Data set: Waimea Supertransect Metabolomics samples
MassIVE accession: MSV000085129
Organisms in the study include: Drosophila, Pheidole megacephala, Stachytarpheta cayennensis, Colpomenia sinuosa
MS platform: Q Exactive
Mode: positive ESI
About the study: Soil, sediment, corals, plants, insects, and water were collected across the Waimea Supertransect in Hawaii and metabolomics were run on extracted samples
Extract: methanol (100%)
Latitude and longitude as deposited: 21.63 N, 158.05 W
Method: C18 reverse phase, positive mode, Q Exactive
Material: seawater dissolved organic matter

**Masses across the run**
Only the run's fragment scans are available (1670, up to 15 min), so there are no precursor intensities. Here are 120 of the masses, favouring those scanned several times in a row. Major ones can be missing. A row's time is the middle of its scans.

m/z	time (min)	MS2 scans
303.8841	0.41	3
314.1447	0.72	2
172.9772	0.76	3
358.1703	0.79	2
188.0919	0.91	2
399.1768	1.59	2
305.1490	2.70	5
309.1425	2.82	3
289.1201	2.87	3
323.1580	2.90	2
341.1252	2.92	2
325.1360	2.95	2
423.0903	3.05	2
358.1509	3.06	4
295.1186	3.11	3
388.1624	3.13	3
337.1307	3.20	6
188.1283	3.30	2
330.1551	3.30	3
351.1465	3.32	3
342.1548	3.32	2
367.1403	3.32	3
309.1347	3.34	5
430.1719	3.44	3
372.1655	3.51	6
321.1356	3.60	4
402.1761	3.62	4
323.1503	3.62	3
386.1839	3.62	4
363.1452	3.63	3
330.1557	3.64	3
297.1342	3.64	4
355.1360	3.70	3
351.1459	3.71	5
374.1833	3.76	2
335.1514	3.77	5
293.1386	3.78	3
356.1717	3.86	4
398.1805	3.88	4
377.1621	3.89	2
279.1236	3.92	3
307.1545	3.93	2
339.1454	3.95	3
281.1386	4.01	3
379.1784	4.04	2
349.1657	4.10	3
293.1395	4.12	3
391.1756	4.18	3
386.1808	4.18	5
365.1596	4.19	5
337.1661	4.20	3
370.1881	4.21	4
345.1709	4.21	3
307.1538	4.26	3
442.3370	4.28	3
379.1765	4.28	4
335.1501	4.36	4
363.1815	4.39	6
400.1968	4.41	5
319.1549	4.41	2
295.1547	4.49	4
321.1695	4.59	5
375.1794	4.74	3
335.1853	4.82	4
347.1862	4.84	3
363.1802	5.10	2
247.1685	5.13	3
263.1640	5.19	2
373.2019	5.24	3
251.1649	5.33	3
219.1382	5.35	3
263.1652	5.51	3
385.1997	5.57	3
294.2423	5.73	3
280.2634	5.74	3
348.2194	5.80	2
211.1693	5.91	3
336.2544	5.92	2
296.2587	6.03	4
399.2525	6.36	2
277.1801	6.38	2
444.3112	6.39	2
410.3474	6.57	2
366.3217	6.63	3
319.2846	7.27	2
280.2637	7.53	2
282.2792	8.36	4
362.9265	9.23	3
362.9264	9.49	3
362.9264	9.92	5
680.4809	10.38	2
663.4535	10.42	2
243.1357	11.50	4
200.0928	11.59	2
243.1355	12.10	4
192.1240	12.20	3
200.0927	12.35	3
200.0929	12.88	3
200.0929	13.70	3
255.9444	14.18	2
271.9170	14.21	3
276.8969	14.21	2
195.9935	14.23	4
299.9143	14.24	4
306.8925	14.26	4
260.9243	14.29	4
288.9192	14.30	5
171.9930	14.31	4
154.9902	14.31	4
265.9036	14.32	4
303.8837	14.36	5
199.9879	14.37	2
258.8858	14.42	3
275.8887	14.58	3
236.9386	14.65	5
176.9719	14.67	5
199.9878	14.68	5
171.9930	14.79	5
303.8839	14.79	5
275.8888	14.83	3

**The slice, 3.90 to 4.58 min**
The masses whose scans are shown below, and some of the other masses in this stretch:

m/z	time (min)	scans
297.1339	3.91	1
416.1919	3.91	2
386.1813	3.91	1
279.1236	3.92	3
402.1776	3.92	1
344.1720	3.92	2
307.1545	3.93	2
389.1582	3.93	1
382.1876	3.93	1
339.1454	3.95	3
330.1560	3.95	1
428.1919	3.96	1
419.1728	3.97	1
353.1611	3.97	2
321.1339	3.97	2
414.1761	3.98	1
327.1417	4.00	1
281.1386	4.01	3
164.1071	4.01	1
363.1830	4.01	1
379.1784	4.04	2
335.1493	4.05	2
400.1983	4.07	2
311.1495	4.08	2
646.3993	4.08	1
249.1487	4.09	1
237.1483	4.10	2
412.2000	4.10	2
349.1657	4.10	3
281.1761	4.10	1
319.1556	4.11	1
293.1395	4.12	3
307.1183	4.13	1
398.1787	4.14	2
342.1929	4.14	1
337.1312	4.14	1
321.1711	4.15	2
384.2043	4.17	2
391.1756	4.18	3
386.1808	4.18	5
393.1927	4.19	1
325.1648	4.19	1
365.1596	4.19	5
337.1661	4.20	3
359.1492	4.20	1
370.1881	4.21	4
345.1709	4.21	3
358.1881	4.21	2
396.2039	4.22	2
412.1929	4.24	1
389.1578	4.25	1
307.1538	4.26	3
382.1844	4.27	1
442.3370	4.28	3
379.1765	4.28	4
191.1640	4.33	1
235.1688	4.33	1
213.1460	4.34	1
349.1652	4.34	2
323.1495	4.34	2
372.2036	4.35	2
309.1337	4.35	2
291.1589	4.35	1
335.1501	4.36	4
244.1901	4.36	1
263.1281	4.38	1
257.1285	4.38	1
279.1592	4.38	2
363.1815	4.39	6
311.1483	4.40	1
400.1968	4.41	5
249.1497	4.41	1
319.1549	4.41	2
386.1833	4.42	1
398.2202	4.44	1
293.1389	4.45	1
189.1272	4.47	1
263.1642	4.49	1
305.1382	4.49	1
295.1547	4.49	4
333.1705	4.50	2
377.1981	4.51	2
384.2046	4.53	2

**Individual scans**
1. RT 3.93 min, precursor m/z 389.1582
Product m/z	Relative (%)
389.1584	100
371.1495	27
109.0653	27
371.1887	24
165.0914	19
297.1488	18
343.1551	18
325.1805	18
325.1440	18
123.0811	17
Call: Tentative composition C21H25O7+.
Chance of each structure for C21H24O7 [M+H]+:
COC(=O)C1(C)CCCC2C1CC1OC(=O)C23CC(c2ccoc2)OC(=O)C13: 0.05
COC(=O)C12CCCC3=C1C(CC(C)C31CC(c3ccoc3)OC1=O)OC2O: 0.03
COC(=O)C12CCC(C)C3(CC(c4ccoc4)OC3=O)C1CCC=C2C(=O)O: 0.03
not listed: 0.89
Peak assignments:
389.1584 precursor
371.1495 C21H23O6+ loss of H2O
343.1551 C20H23O5+ loss of CH2O2
325.1440 C20H21O4+ loss of CH2O2 + H2O
297.1488 C19H21O3+ loss of C2H4O4
165.0914 C10H13O2+
123.0811 C8H11O+
109.0653 C7H9O+

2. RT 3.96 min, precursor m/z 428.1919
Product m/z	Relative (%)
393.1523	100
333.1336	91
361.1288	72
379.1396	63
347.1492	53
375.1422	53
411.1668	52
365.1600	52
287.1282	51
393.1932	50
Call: Reads as metal adduct ion.

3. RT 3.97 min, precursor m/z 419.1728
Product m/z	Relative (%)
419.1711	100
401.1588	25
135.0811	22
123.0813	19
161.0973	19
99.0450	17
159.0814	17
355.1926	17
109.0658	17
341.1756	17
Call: Tentative composition C22H27O8+. This scan alone may not settle the call.
Peak assignments:
419.1711 precursor
401.1588 C22H25O7+ loss of H2O
341.1756 C21H25O4+ loss of CH2O4
161.0973 C11H13O+
159.0814 C11H11O+
135.0811 C9H11O+
123.0813 C8H11O+
109.0658 C7H9O+
99.0450 C5H7O2+

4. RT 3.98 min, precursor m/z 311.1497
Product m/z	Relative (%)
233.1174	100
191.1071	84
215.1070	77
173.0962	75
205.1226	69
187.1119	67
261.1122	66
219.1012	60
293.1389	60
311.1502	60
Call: C16H23O6+; most likely C16H22O6 as [M+H]+. No structure assigned.
Peak assignments:
311.1502 precursor
293.1389 C16H21O5+ loss of H2O
261.1122 C15H17O4+
233.1174 C14H17O3+ loss of C2H6O3
219.1012 C13H15O3+ loss of C3H8O3
215.1070 C14H15O2+
205.1226 C13H17O2+ loss of C3H6O4
191.1071 C12H15O2+ loss of C4H8O4
187.1119 C13H15O+ loss of C3H8O5
173.0962 C12H13O+ loss of C4H10O5

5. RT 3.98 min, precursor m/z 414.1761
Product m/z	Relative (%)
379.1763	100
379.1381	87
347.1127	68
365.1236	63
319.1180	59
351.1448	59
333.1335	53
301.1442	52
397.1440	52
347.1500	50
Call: C19H28NO9+; most likely C19H24O9 as [M+NH4]+. No structure assigned.
Peak assignments:
379.1381 C19H23O8+ loss of H2O + NH3
365.1236 C18H21O8+
351.1448 C18H23O7+ loss of CH5NO2
347.1127 C18H19O7+
333.1335 C18H21O6+
319.1180 C17H19O6+
301.1442 C18H21O4+

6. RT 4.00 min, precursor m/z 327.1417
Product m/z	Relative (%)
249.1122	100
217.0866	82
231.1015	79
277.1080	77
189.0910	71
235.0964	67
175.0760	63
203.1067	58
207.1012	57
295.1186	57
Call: C16H23O7+; most likely C16H22O7 as [M+H]+. No structure assigned. This scan alone may not settle the call.
Peak assignments:
295.1186 C15H19O6+ loss of CH4O
277.1080 C15H17O5+
249.1122 C14H17O4+ loss of C2H6O3
235.0964 C13H15O4+ loss of C3H8O3
231.1015 C14H15O3+
217.0866 C13H13O3+
207.1012 C12H15O3+ loss of C4H8O4
203.1067 C13H15O2+ loss of C3H8O5
189.0910 C12H13O2+ loss of C4H10O5
175.0760 C11H11O2+ loss of C5H12O5

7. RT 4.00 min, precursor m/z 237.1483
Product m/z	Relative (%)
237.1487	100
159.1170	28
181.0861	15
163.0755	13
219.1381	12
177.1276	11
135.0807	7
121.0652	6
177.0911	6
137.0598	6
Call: C14H21O3+; most likely C14H20O3 as [M+H]+. No structure assigned.
Peak assignments:
237.1487 precursor
219.1381 C14H19O2+ loss of H2O
181.0861 C10H13O3+ loss of C4H8
177.1276 C12H17O+ loss of C2H4O2
177.0911 C11H13O2+ loss of C3H8O
163.0755 C10H11O2+ loss of C4H10O
159.1170 C12H15+ loss of C2H6O3
137.0598 C8H9O2+ loss of C6H12O
135.0807 C9H11O+ loss of C5H10O2
121.0652 C8H9O+ loss of C6H12O2

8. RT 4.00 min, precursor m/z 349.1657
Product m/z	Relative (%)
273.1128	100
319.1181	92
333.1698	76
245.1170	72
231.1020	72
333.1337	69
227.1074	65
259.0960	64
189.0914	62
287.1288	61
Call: The ion is C19H25O6+.
Peak assignments:
333.1337 C18H21O6+ loss of CH4
319.1181 C17H19O6+ loss of C2H6
287.1288 C17H19O4+ loss of C2H6O2
273.1128 C16H17O4+ loss of C3H8O2
259.0960 C15H15O4+ loss of C4H10O2
245.1170 C15H17O3+ loss of C4H8O3
231.1020 C14H15O3+ loss of C5H10O3
227.1074 C15H15O2+ loss of C4H10O4
189.0914 C12H13O2+ loss of C7H12O4

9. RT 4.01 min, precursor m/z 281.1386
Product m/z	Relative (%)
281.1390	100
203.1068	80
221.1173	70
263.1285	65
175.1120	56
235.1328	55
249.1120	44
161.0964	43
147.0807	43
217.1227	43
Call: The ion is C15H21O5+.
Peak assignments:
281.1390 precursor
263.1285 C15H19O4+ loss of H2O
249.1120 C14H17O4+ loss of CH4O
235.1328 C14H19O3+ loss of CH2O2
221.1173 C13H17O3+ loss of C2H4O2
217.1227 C14H17O2+ loss of CH2O2 + H2O
203.1068 C13H15O2+ loss of C2H6O3
175.1120 C12H15O+ loss of C3H6O4
161.0964 C11H13O+ loss of C4H8O4
147.0807 C10H11O+ loss of C5H10O4

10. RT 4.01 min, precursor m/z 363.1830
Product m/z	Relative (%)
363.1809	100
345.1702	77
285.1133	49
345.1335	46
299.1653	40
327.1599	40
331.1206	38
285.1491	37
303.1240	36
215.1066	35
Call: C20H27O6+; most likely C20H26O6 as [M+H]+. No structure assigned.
Peak assignments:
363.1809 precursor
345.1702 C20H25O5+ loss of H2O
327.1599 C20H23O4+ loss of 2 H2O
303.1240 C17H19O5+ loss of C3H8O
299.1653 C19H23O3+ loss of CH2O2 + H2O
285.1491 C18H21O3+ loss of C2H6O3
285.1133 C17H17O4+
215.1066 C14H15O2+ loss of C6H12O4

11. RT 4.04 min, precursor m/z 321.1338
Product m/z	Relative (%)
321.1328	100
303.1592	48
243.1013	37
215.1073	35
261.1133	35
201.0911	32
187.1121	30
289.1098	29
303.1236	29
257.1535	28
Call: C17H21O6+; most likely C17H20O6 as [M+H]+. No structure assigned. This scan alone may not settle the call.
Peak assignments:
321.1328 precursor
303.1236 C17H19O5+ loss of H2O
289.1098 C16H17O5+ loss of CH4O
261.1133 C15H17O4+ loss of C2H4O2
243.1013 C15H15O3+ loss of C2H6O3
215.1073 C14H15O2+ loss of C3H6O4
201.0911 C13H13O2+ loss of C4H8O4
187.1121 C13H15O+ loss of C4H6O5

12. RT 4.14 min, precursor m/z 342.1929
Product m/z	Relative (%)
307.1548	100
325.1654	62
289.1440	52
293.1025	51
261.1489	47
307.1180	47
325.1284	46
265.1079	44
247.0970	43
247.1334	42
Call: Tentative composition C17H28NO6+.
Peak assignments:
325.1654 C17H25O6+ loss of NH3
307.1548 C17H23O5+ loss of H2O + NH3
289.1440 C17H21O4+ loss of 2 H2O + NH3
265.1079 C14H17O5+
261.1489 C16H21O3+
247.1334 C15H19O3+
247.0970 C14H15O4+

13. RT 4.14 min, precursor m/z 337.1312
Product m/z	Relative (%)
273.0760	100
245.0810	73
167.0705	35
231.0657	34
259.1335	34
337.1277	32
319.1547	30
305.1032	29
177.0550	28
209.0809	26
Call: C17H21O7+; most likely C17H20O7 as [M+H]+. No structure assigned.
Peak assignments:
337.1277 precursor
305.1032 C16H17O6+ loss of CH4O
273.0760 C15H13O5+
259.1335 C16H19O3+ loss of CH2O4
245.0810 C14H13O4+ loss of C3H8O3
231.0657 C13H11O4+ loss of C4H10O3
209.0809 C11H13O4+ loss of C6H8O3
177.0550 C10H9O3+ loss of C7H12O4
167.0705 C9H11O3+ loss of C8H10O4

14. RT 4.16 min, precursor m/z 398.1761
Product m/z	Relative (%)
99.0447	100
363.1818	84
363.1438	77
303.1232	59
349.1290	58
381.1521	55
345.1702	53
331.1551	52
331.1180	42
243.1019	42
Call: Precursor loses NH3 to 381.1521.

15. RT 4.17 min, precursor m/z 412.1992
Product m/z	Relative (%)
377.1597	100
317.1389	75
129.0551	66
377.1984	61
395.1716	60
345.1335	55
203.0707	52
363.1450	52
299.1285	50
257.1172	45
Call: C20H30NO8+; most likely C20H26O8 as [M+NH4]+. No structure assigned. This scan alone may not settle the call.
Peak assignments:
395.1716 C20H27O8+ loss of NH3
377.1597 C20H25O7+ loss of H2O + NH3
363.1450 C19H23O7+
345.1335 C19H21O6+
317.1389 C18H21O5+
299.1285 C18H19O4+
203.0707 C12H11O3+
129.0551 C6H9O3+

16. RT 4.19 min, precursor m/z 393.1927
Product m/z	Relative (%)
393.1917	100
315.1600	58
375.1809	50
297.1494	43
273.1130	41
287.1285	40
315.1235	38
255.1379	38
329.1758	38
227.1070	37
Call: C21H29O7+; most likely C21H28O7 as [M+H]+. No structure assigned.
Peak assignments:
393.1917 precursor
375.1809 C21H27O6+ loss of H2O
329.1758 C20H25O4+ loss of CH2O2 + H2O
315.1600 C19H23O4+ loss of C2H6O3
315.1235 C18H19O5+
297.1494 C19H21O3+
287.1285 C17H19O4+ loss of C4H10O3
273.1130 C16H17O4+ loss of C5H12O3
255.1379 C17H19O2+ loss of C4H10O5
227.1070 C15H15O2+ loss of C6H14O5

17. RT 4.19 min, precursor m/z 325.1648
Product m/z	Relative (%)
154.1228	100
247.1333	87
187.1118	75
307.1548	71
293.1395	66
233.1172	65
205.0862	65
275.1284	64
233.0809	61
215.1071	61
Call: C17H25O6+; most likely C17H24O6 as [M+H]+. No structure assigned. This scan alone may not settle the call.
Peak assignments:
307.1548 C17H23O5+ loss of H2O
293.1395 C16H21O5+ loss of CH4O
275.1284 C16H19O4+
247.1333 C15H19O3+ loss of C2H6O3
233.1172 C14H17O3+ loss of C3H8O3
215.1071 C14H15O2+
205.0862 C12H13O3+ loss of C5H12O3
187.1118 C13H15O+ loss of C4H10O5

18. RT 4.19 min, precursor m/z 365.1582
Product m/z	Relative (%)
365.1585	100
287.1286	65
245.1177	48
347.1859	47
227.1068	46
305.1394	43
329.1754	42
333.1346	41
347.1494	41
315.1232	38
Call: C19H25O7+; most likely C19H24O7 as [M+H]+. No structure assigned.
Peak assignments:
365.1585 precursor
347.1494 C19H23O6+ loss of H2O
333.1346 C18H21O6+ loss of CH4O
315.1232 C18H19O5+
305.1394 C17H21O5+ loss of C2H4O2
287.1286 C17H19O4+ loss of C2H6O3
245.1177 C15H17O3+ loss of C4H8O4
227.1068 C15H15O2+ loss of C4H10O5

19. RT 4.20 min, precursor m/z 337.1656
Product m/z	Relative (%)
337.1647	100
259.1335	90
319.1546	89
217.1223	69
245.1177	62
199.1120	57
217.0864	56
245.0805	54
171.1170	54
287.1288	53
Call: C18H25O6+; most likely C18H24O6 as [M+H]+. No structure assigned.
Peak assignments:
337.1647 precursor
319.1546 C18H23O5+ loss of H2O
287.1288 C17H19O4+
259.1335 C16H19O3+ loss of C2H6O3
245.1177 C15H17O3+ loss of C3H8O3
217.1223 C14H17O2+ loss of C4H8O4
217.0864 C13H13O3+ loss of C5H12O3
199.1120 C14H15O+ loss of C4H10O5
171.1170 C13H15+ loss of C5H10O6

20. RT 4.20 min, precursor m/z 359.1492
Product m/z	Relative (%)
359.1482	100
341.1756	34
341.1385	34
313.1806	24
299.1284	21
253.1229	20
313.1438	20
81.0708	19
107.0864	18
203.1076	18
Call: Appears at about the same time as scan 19, and the two masses fit one molecule, C18H24O6, as [M+H]+ there and [M+Na]+ here. Without that clue: The ion is C20H23O6+.
Chance of each structure for C20H22O6 [M+H]+:
Columbin, CC12CC(c3ccoc3)OC(=O)C1CCC1(C)C2C2C=CC1(O)C(=O)O2: 0.15
not listed: 0.85
Peak assignments:
359.1482 precursor
341.1385 C20H21O5+ loss of H2O
313.1438 C19H21O4+ loss of CH2O2
299.1284 C18H19O4+ loss of C2H4O2
253.1229 C17H17O2+ loss of C3H6O4
203.1076 C13H15O2+ loss of C7H8O4
107.0864 C8H11+
81.0708 C6H9+

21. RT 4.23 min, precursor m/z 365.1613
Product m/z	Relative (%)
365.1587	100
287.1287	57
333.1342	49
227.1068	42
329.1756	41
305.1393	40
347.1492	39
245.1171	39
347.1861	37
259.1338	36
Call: C19H25O7+; most likely C19H24O7 as [M+H]+. No structure assigned.
Peak assignments:
365.1587 precursor
347.1492 C19H23O6+ loss of H2O
333.1342 C18H21O6+ loss of CH4O
305.1393 C17H21O5+ loss of C2H4O2
287.1287 C17H19O4+ loss of C2H6O3
259.1338 C16H19O3+ loss of C3H6O4
245.1171 C15H17O3+ loss of C4H8O4
227.1068 C15H15O2+ loss of C4H10O5

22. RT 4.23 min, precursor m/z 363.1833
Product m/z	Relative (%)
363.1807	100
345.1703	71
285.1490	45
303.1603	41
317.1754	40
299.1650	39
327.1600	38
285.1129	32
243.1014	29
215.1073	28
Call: Tentative composition C20H27O6+. This scan alone may not settle the call.
Peak assignments:
363.1807 precursor
345.1703 C20H25O5+ loss of H2O
327.1600 C20H23O4+ loss of 2 H2O
317.1754 C19H25O4+ loss of CH2O2
303.1603 C18H23O4+ loss of C2H4O2
299.1650 C19H23O3+ loss of CH2O2 + H2O
285.1490 C18H21O3+ loss of C2H6O3
285.1129 C17H17O4+
243.1014 C15H15O3+ loss of C5H12O3
215.1073 C14H15O2+ loss of C6H12O4

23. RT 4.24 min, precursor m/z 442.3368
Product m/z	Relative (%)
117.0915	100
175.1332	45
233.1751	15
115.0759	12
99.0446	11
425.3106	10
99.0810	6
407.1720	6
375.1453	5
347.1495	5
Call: [M+NH4]+ of C21H44O8; best candidate, uncertain: PPG (7), CC(O)COC(C)COC(C)COC(C)COC(C)COC(C)COC(C)CO. Likely class: Organooxygen compounds.
Chance of each structure for C21H44O8 [M+NH4]+:
PPG (7), CC(O)COC(C)COC(C)COC(C)COC(C)COC(C)COC(C)CO: 0.65
CC(O)COCC(C)OCC(C)OCC(C)OCC(C)OCC(C)OCC(C)O: 0.04
not listed: 0.31
Peak assignments:
425.3106 C21H45O8+ loss of NH3
233.1751 C12H25O4+
175.1332 C9H19O3+
117.0915 C6H13O2+
115.0759 C6H11O2+
99.0810 C6H11O+
99.0446 C5H7O2+

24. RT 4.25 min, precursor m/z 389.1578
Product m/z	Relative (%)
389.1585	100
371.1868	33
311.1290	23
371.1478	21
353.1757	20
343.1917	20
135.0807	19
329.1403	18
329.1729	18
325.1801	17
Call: Tentative composition C19H26NaO7+. This scan alone may not settle the call.
Peak assignments:
389.1585 precursor
371.1478 C19H24NaO6+ loss of H2O
329.1403 C19H21O5+
135.0807 C9H11O+

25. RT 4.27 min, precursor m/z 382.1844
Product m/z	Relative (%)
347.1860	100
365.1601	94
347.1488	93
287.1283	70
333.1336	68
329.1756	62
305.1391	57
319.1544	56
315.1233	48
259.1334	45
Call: Appears at about the same time as scan 18, and the two masses fit one molecule, C19H24O7, as [M+H]+ there and [M+NH4]+ here. So this ion is probably C19H28NO7+.
Peak assignments:
365.1601 C19H25O7+ loss of NH3
347.1488 C19H23O6+ loss of H2O + NH3
333.1336 C18H21O6+
319.1544 C18H23O5+ loss of CH5NO2
315.1233 C18H19O5+
305.1391 C17H21O5+ loss of C2H7NO2
287.1283 C17H19O4+
259.1334 C16H19O3+ loss of C3H9NO4

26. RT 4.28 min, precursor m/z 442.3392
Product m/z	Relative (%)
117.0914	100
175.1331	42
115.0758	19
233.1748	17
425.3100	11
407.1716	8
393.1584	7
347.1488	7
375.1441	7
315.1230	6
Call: [M+NH4]+ of C21H44O8; best candidate, uncertain: PPG (7), CC(O)COC(C)COC(C)COC(C)COC(C)COC(C)COC(C)CO. Likely class: Organooxygen compounds.
Chance of each structure for C21H44O8 [M+NH4]+:
PPG (7), CC(O)COC(C)COC(C)COC(C)COC(C)COC(C)COC(C)CO: 0.64
CC(O)COCC(C)OCC(C)OCC(C)OCC(C)OCC(C)OCC(C)O: 0.04
not listed: 0.32
Peak assignments:
425.3100 C21H45O8+ loss of NH3
233.1748 C12H25O4+
175.1331 C9H19O3+
117.0914 C6H13O2+
115.0758 C6H11O2+

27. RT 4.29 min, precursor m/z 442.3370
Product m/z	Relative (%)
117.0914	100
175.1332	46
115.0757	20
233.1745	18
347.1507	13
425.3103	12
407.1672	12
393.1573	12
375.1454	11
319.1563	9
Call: [M+NH4]+ of C21H44O8; probably PPG (7), CC(O)COC(C)COC(C)COC(C)COC(C)COC(C)COC(C)CO or a near isomer. Likely class: Organooxygen compounds.
Chance of each structure for C21H44O8 [M+NH4]+:
PPG (7), CC(O)COC(C)COC(C)COC(C)COC(C)COC(C)COC(C)CO: 0.10
not listed: 0.90
Peak assignments:
425.3103 C21H45O8+ loss of NH3
233.1745 C12H25O4+
175.1332 C9H19O3+
117.0914 C6H13O2+
115.0757 C6H11O2+

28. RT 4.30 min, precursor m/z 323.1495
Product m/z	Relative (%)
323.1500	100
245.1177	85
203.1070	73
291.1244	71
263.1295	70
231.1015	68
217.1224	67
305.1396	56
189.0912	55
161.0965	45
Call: C17H23O6+; most likely C17H22O6 as [M+H]+. No structure assigned.
Peak assignments:
323.1500 precursor
305.1396 C17H21O5+ loss of H2O
291.1244 C16H19O5+ loss of CH4O
263.1295 C15H19O4+ loss of C2H4O2
245.1177 C15H17O3+ loss of C2H6O3
231.1015 C14H15O3+ loss of C3H8O3
217.1224 C14H17O2+ loss of C3H6O4
203.1070 C13H15O2+ loss of C4H8O4
189.0912 C12H13O2+ loss of C5H10O4
161.0965 C11H13O+ loss of C6H10O5

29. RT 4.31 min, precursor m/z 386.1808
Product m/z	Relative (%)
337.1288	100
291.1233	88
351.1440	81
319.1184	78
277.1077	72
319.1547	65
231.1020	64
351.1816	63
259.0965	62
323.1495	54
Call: C18H28NO8+; most likely C18H24O8 as [M+NH4]+. No structure assigned. This scan alone may not settle the call.
Peak assignments:
351.1440 C18H23O7+ loss of H2O + NH3
337.1288 C17H21O7+
323.1495 C17H23O6+ loss of CH5NO2
319.1184 C17H19O6+
291.1233 C16H19O5+
277.1077 C15H17O5+
259.0965 C15H15O4+

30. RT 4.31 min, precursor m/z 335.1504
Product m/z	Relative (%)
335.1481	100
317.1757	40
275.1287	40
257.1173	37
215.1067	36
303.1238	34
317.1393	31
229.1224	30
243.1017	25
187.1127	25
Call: The ion is C18H23O6+.
Peak assignments:
335.1481 precursor
317.1393 C18H21O5+ loss of H2O
303.1238 C17H19O5+ loss of CH4O
275.1287 C16H19O4+ loss of C2H4O2
257.1173 C16H17O3+ loss of C2H6O3
243.1017 C15H15O3+ loss of C3H8O3
229.1224 C15H17O2+ loss of C3H6O4
215.1067 C14H15O2+ loss of C4H8O4
187.1127 C13H15O+ loss of C5H8O5

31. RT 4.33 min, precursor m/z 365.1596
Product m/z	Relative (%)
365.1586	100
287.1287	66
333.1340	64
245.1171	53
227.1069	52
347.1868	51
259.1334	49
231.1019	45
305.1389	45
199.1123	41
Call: C19H25O7+; most likely C19H24O7 as [M+H]+. No structure assigned.
Peak assignments:
365.1586 precursor
333.1340 C18H21O6+ loss of CH4O
305.1389 C17H21O5+ loss of C2H4O2
287.1287 C17H19O4+ loss of C2H6O3
259.1334 C16H19O3+ loss of C3H6O4
245.1171 C15H17O3+ loss of C4H8O4
231.1019 C14H15O3+ loss of C5H10O4
227.1069 C15H15O2+ loss of C4H10O5
199.1123 C14H15O+ loss of C5H10O6

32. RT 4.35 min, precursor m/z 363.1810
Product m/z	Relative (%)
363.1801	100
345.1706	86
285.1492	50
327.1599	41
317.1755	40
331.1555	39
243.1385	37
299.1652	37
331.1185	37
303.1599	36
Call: C20H27O6+; most likely C20H26O6 as [M+H]+. No structure assigned.
Peak assignments:
363.1801 precursor
345.1706 C20H25O5+ loss of H2O
331.1555 C19H23O5+ loss of CH4O
327.1599 C20H23O4+ loss of 2 H2O
317.1755 C19H25O4+ loss of CH2O2
303.1599 C18H23O4+ loss of C2H4O2
299.1652 C19H23O3+ loss of CH2O2 + H2O
285.1492 C18H21O3+ loss of C2H6O3
243.1385 C16H19O2+ loss of C4H8O4

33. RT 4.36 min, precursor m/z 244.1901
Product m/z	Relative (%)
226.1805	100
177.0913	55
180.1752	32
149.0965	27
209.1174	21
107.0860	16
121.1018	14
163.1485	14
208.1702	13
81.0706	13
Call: [M+H]+ of C13H25NO3; a weak lead is N-Undecanoylglycine, CCCCCCCCCCC(=O)NCC(=O)O or something close to it.
Chance of each structure for C13H25NO3 [M+H]+:
N-Undecanoylglycine, CCCCCCCCCCC(=O)NCC(=O)O: 0.08
13-amino-13-oxotridecanoic acid, NC(=O)CCCCCCCCCCCC(=O)O (in silico): 0.07
not listed: 0.85
Peak assignments:
226.1805 C13H24NO2+ loss of H2O
208.1702 C13H22NO+ loss of 2 H2O
180.1752 C12H22N+ loss of CH2O2 + H2O
163.1485 C12H19+
149.0965 C10H13O+
121.1018 C9H13+
107.0860 C8H11+
81.0706 C6H9+ loss of C7H17NO3

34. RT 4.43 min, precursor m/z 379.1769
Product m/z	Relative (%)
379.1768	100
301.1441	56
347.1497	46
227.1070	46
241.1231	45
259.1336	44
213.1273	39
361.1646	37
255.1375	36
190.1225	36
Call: C20H27O7+; most likely C20H26O7 as [M+H]+. No structure assigned.
Peak assignments:
379.1768 precursor
361.1646 C20H25O6+ loss of H2O
347.1497 C19H23O6+ loss of CH4O
301.1441 C18H21O4+ loss of C2H6O3
259.1336 C16H19O3+ loss of C4H8O4
255.1375 C17H19O2+ loss of C3H8O5
241.1231 C16H17O2+ loss of C4H10O5
227.1070 C15H15O2+ loss of C5H12O5
213.1273 C15H17O+ loss of C5H10O6

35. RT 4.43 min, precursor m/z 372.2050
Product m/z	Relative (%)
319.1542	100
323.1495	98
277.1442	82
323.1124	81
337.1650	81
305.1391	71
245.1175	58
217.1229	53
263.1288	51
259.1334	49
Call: Likely calcium adduct ion: CaC17H34NO5+.

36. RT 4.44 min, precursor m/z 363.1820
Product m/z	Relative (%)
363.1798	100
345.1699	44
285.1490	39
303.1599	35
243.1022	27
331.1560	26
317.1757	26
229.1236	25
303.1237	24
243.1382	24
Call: C20H27O6+; most likely C20H26O6 as [M+H]+. No structure assigned.
Peak assignments:
363.1798 precursor
345.1699 C20H25O5+ loss of H2O
331.1560 C19H23O5+ loss of CH4O
317.1757 C19H25O4+ loss of CH2O2
303.1599 C18H23O4+ loss of C2H4O2
303.1237 C17H19O5+ loss of C3H8O
285.1490 C18H21O3+ loss of C2H6O3
243.1382 C16H19O2+ loss of C4H8O4
243.1022 C15H15O3+ loss of C5H12O3
229.1236 C15H17O2+ loss of C5H10O4

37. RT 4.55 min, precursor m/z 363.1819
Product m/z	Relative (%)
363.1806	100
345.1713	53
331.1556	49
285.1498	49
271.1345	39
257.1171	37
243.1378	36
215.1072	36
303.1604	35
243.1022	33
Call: C20H27O6+; most likely C20H26O6 as [M+H]+. No structure assigned.
Peak assignments:
363.1806 precursor
345.1713 C20H25O5+ loss of H2O
331.1556 C19H23O5+ loss of CH4O
303.1604 C18H23O4+ loss of C2H4O2
285.1498 C18H21O3+ loss of C2H6O3
271.1345 C17H19O3+ loss of C3H8O3
257.1171 C16H17O3+ loss of C4H10O3
243.1378 C16H19O2+ loss of C4H8O4
243.1022 C15H15O3+ loss of C5H12O3
215.1072 C14H15O2+ loss of C6H12O4

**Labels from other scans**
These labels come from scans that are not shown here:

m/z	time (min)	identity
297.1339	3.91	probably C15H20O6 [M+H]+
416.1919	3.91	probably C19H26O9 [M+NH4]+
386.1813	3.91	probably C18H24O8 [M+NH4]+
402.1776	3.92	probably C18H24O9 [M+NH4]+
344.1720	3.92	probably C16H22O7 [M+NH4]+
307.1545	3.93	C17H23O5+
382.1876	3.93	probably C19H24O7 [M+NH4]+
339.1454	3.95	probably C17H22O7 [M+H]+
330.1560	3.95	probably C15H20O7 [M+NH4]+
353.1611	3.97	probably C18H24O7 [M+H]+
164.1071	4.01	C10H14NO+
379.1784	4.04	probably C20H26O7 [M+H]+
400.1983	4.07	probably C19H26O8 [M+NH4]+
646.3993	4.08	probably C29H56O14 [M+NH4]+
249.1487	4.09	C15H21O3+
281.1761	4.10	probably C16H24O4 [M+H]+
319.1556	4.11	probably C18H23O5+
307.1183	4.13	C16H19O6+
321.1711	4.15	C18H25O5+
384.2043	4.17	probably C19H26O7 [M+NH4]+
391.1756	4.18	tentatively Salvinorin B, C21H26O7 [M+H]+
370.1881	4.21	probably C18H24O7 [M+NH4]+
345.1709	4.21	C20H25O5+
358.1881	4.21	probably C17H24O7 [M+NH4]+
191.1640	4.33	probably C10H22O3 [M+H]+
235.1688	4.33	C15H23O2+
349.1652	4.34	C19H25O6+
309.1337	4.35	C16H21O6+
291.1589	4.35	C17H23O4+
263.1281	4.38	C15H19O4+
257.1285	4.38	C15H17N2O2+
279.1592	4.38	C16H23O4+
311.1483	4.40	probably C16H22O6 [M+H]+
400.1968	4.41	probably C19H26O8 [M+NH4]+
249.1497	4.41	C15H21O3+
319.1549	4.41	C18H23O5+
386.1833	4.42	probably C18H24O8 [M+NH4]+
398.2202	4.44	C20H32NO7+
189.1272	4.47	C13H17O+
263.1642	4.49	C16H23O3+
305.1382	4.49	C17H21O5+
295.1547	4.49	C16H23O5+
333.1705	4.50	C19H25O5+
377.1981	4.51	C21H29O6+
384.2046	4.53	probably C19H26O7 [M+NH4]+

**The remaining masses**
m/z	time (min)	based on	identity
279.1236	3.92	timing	probably [M+H-H2O]+ of the molecule that gives 297.1339 (C15H20O6)
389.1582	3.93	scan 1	tentatively C21H25O7+
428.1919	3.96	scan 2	probably a metal adduct ion
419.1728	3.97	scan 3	tentatively C22H27O8+
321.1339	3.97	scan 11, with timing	probably [M+H-H2O]+ of the molecule that gives 339.1454 (C17H22O7)
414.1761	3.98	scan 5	probably C19H24O9 [M+NH4]+
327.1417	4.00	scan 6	probably C16H22O7 [M+H]+
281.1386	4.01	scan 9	C15H21O5+
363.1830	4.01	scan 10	probably C20H26O6 [M+H]+
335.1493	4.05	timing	probably [M+H-H2O]+ of the molecule that gives 353.1611 (C18H24O7)
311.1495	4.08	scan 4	probably C16H22O6 [M+H]+
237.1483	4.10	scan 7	probably C14H20O3 [M+H]+
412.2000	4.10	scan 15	probably C20H26O8 [M+NH4]+
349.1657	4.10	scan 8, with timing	probably [M+H-H2O]+ of the molecule that gives 384.2043 (C19H26O7)
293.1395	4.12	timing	probably [M+H-H2O]+ of the molecule that gives 311.1495 (C16H22O6)
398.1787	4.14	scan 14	unlabelled
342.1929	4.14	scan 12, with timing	probably [M+NH4]+ of the molecule that gives 325.1648 (C17H24O6)
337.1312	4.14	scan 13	probably C17H20O7 [M+H]+
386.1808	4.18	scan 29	probably C18H24O8 [M+NH4]+
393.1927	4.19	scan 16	probably C21H28O7 [M+H]+
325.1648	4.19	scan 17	probably C17H24O6 [M+H]+
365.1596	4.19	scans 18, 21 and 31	probably C19H24O7 [M+H]+
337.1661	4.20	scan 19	probably C18H24O6 [M+H]+
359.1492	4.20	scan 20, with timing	C20H23O6+, though it may just be [M+Na]+ of the molecule that gives 337.1661 (C18H24O6)
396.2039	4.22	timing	probably [M+NH4]+ of the molecule that gives 379.1765 (C20H26O7)
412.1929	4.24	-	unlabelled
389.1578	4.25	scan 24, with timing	probably [M+Na]+ of the molecule that gives 384.2043 (C19H26O7)
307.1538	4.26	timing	probably [M+H-H2O]+ of the molecule that gives 325.1648 (C17H24O6)
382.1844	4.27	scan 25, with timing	probably [M+NH4]+ of the molecule that gives 365.1596 (C19H24O7)
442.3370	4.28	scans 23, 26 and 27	likely PPG (7) or an isomer, C21H44O8 [M+NH4]+, usually a lab contaminant
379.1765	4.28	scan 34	probably C20H26O7 [M+H]+
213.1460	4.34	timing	probably [M+Na]+ of the molecule that gives 191.1640 (C10H22O3)
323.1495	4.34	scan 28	probably C17H22O6 [M+H]+
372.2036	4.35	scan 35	probably a calcium adduct ion
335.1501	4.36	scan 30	C18H23O6+
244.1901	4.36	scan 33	tentatively N-Undecanoylglycine or an isomer, C13H25NO3 [M+H]+
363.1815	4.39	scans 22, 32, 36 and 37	probably C20H26O6 [M+H]+
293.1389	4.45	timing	probably [M+H-H2O]+ of the molecule that gives 311.1483 (C16H22O6)

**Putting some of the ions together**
- At 3.91 min, 2 masses probably come from one molecule, C15H20O6: 297.1339 [M+H]+ and 279.1236 [M+H-H2O]+.
- At 3.95 min, 2 masses probably come from one molecule, C17H22O7: 339.1454 [M+H]+ and 321.1339 [M+H-H2O]+.
- At 3.97 min, 2 masses probably come from one molecule, C18H24O7: 353.1611 [M+H]+ and 335.1493 [M+H-H2O]+.
- At 4.08 min, 2 masses probably come from one molecule, C16H22O6: 311.1495 [M+H]+ and 293.1395 [M+H-H2O]+.
- At 4.17 min, 3 masses probably come from one molecule, C19H26O7: 384.2043 [M+NH4]+, 389.1578 [M+Na]+ and 349.1657 [M+H-H2O]+.
- At 4.19 min, 3 masses probably come from one molecule, C17H24O6: 325.1648 [M+H]+, 342.1929 [M+NH4]+ and 307.1538 [M+H-H2O]+.
- At 4.19 min, 2 masses probably come from one molecule, C19H24O7: 365.1596 [M+H]+ and 382.1844 [M+NH4]+.
- At 4.28 min, 2 masses probably come from one molecule, C20H26O7: 379.1765 [M+H]+ and 396.2039 [M+NH4]+.
- At 4.33 min, 2 masses probably come from one molecule, C10H22O3: 191.1640 [M+H]+ and 213.1460 [M+Na]+.
- At 4.40 min, 2 masses probably come from one molecule, C16H22O6: 311.1483 [M+H]+ and 293.1389 [M+H-H2O]+.